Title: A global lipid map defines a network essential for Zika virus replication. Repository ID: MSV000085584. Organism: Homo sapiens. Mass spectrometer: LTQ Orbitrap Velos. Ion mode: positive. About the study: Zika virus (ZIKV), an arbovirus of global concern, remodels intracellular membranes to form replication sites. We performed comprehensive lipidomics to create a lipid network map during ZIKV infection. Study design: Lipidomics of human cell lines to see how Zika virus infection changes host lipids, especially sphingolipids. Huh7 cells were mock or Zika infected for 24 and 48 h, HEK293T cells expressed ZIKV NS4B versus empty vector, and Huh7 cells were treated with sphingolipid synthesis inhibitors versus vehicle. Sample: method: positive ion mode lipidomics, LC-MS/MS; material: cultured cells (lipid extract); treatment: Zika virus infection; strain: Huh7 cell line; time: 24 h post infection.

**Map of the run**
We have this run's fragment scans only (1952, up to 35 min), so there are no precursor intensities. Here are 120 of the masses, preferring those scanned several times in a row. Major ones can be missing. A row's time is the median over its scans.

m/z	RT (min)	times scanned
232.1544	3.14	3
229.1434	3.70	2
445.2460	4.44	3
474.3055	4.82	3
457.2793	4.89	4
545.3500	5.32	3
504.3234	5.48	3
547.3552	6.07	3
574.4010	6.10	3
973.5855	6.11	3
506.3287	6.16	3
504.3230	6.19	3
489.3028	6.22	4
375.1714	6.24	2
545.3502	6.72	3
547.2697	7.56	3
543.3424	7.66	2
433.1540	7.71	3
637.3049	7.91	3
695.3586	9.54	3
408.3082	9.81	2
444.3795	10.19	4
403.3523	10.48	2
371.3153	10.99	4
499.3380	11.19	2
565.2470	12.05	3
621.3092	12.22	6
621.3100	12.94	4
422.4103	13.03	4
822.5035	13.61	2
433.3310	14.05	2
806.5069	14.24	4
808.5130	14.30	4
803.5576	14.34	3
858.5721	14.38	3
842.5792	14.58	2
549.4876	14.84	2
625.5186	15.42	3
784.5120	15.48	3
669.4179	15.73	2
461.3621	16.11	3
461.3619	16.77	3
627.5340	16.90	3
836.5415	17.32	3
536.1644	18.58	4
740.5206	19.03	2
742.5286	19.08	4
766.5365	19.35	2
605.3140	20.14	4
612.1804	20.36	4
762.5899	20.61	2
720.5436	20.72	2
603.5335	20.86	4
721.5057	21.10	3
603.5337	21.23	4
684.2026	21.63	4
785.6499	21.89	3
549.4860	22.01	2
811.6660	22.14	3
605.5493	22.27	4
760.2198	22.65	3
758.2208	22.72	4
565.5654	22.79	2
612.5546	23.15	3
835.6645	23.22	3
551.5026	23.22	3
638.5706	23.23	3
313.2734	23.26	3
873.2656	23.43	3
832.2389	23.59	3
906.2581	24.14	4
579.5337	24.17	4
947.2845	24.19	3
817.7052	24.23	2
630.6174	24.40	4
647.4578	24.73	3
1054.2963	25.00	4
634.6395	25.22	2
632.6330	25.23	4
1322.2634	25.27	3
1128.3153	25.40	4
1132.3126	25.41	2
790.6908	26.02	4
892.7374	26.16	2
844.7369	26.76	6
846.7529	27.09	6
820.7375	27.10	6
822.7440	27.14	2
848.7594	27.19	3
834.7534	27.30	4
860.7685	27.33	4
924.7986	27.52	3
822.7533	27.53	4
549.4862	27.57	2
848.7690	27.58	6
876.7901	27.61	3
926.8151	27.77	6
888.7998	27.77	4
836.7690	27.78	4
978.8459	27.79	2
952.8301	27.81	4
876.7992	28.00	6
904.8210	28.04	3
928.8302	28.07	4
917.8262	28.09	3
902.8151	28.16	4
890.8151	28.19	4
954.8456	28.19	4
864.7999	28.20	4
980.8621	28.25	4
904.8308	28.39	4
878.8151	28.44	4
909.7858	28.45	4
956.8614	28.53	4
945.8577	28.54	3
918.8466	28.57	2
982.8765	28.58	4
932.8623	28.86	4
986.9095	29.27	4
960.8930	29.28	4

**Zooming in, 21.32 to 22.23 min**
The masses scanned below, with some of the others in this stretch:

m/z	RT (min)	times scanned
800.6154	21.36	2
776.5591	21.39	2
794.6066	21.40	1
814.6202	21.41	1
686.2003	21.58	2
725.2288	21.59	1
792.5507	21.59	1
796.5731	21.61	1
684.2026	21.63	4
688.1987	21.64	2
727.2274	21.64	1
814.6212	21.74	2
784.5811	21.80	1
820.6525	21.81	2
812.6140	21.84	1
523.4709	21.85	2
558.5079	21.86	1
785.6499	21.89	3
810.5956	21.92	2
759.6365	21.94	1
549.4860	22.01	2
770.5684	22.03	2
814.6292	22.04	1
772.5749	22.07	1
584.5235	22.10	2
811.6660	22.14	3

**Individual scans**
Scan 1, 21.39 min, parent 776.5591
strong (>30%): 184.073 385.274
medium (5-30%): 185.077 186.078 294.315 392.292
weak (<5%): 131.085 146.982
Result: Ion formula C45H79NO7P+; adduct and structure open. Class: Glycerophospholipids.
Peak assignments:
  392.292 C20H43NO4P+
  385.274 C25H37O3+
  294.315 C20H40N+
  184.073 C5H15NO4P+

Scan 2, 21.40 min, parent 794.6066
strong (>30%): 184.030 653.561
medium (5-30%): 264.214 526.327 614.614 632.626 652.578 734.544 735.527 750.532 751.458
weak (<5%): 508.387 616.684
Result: Tentative composition C46H85NO7P+. This scan alone may not settle the call.
Peak assignments:
  653.561 C40H78O4P+
  652.578 C40H79NO3P+

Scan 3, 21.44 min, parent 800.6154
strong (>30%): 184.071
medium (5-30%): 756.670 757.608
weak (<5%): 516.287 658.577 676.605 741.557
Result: Tentative composition C45H87NO8P+.

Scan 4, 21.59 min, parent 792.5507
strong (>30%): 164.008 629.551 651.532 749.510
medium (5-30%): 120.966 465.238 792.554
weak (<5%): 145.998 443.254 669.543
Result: Ion C43H80NNaO8P+, likely [M+Na]+ of C43H80NO8P; structure open. Class: Glycerophospholipids.
Peak assignments:
  792.554 C43H80NNaO8P+ (precursor)
  749.510 C41H75NaO8P+ (loss of C2H5N)
  651.532 C41H72NaO4+
  465.238 C23H39NaO6P+
  164.008 C2H8NNaO4P+

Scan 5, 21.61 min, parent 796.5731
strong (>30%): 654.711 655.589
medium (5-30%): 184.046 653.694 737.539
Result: Tentative composition C45H81NO8P+. What was isolated is the M+2 isotope of that ion.

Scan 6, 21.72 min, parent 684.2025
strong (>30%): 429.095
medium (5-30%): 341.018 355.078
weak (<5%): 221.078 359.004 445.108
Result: Reads as siloxane background ion. This scan alone may not settle the call.

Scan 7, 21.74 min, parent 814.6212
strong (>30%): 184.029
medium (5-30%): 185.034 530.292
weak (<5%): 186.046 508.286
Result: Tentative composition C46H87NO8P+. What was isolated is the M+2 isotope of that ion.

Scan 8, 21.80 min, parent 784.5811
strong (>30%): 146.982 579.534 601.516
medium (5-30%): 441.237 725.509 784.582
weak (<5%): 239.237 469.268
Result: Tentative composition C42H84NNaO8P+.
Peak assignments:
  784.582 C42H84NNaO8P+ (precursor)
  725.509 C39H75NaO8P+ (loss of C3H9N)
  601.516 C37H70NaO4+
  441.237 C21H39NaO6P+
  146.982 C2H5NaO4P+

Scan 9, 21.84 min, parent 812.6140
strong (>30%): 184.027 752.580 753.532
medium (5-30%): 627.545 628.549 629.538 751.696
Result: Tentative composition C46H87NO8P+. This scan alone may not settle the call. Much of the strong signal is not assigned to this ion.

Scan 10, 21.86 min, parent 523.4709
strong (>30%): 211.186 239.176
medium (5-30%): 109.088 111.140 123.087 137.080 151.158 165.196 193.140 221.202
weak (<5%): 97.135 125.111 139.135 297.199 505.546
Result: Ion formula C33H63O4+; adduct and structure open. This scan alone may not settle the call.

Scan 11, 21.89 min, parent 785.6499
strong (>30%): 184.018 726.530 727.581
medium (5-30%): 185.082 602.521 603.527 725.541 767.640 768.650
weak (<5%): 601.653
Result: Ion formula C45H90N2O6P+; adduct and structure open. This scan alone may not settle the call.

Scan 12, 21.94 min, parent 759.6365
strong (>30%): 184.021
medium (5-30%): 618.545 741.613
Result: Tentative composition C43H88N2O6P+. This scan alone may not settle the call. Much of the strong signal is not assigned to this ion.

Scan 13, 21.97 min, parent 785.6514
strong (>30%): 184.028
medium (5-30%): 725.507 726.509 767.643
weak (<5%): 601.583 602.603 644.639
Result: Tentatively the lipid SM 40:2;O2 (C45H89N2O6P, [M+H]+).
Peak assignments:
  767.643 C45H88N2O5P+ (loss of H2O)
  184.028 C8H9O3P+•

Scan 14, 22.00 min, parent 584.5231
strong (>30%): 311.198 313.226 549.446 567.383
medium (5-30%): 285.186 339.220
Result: Ion formula C35H70NO5+; adduct and structure open. This scan alone may not settle the call. Much of the strong signal is not assigned to this ion.

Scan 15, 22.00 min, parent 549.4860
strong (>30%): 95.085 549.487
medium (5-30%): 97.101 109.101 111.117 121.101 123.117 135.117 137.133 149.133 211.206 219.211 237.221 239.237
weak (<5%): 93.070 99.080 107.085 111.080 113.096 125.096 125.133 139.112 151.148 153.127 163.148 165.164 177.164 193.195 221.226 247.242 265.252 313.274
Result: Ion C35H65O4+, likely [M+H-H2O]+ of C35H66O5; structure open.
Peak assignments:
  549.487 C35H65O4+ (precursor)
  313.274 C19H37O3+
  265.252 C18H33O+
  247.242 C18H31+
  239.237 C16H31O+
  237.221 C16H29O+
  221.226 C16H29+
  219.211 C16H27+
  211.206 C14H27O+
  177.164 C13H21+
  165.164 C12H21+
  163.148 C12H19+
  153.127 C10H17O+
  151.148 C11H19+
  149.133 C11H17+
  139.112 C9H15O+
  137.133 C10H17+
  135.117 C10H15+
  125.133 C9H17+
  123.117 C9H15+
  121.101 C9H13+
  111.117 C8H15+
  111.080 C7H11O+
  109.101 C8H13+
  107.085 C8H11+
  99.080 C6H11O+
  97.101 C7H13+
  95.085 C7H11+
  93.070 C7H9+

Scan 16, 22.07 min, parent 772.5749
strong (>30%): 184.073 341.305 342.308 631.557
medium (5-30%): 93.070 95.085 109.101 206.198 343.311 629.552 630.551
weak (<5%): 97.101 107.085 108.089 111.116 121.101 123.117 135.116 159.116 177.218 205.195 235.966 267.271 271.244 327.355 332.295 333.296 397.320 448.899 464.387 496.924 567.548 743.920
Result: Tentative composition C43H81NO8P+. Class: Glycerophospholipids. What was isolated is the M+2 isotope of that ion.

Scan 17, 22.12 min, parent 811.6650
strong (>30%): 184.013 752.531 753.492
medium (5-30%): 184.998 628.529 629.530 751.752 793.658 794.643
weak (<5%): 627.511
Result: Tentative composition C47H92N2O6P+. This scan alone may not settle the call. Much of the strong signal is not assigned to this ion.

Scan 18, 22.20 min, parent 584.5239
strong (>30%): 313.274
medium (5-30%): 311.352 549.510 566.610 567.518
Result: Ion formula C35H70NO5+; adduct and structure open.
Peak assignments:
  313.274 C19H37O3+

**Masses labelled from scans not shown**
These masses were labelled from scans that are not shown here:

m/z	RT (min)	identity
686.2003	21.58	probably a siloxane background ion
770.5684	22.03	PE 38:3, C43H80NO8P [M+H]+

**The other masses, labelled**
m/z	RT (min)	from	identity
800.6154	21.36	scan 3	tentatively C45H87NO8P+
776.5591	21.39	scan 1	C45H79NO7P+
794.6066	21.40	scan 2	tentatively C46H85NO7P+
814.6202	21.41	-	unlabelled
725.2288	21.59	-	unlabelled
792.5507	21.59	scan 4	probably C43H80NO8P [M+Na]+
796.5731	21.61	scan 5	perhaps an isotope peak of C45H81NO8P+
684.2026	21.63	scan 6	probably a siloxane background ion
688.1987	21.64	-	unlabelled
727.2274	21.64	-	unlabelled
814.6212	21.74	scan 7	perhaps an isotope peak of C46H87NO8P+
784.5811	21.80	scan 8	tentatively C42H84NNaO8P+
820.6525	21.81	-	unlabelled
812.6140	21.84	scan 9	tentatively C46H87NO8P+ (the spectrum may be mixed)
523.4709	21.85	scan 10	probably C33H63O4+
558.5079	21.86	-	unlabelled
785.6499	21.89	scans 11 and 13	tentatively SM 40:2;O2, C45H89N2O6P [M+H]+
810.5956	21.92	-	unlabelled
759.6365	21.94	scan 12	tentatively C43H88N2O6P+ (the spectrum may be mixed)
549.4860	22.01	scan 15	probably C35H66O5 [M+H-H2O]+
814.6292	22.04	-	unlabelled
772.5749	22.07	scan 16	perhaps an isotope peak of C43H81NO8P+
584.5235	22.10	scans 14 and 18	probably C35H70NO5+ (the spectrum may be mixed)
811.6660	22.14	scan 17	tentatively C47H92N2O6P+ (the spectrum may be mixed)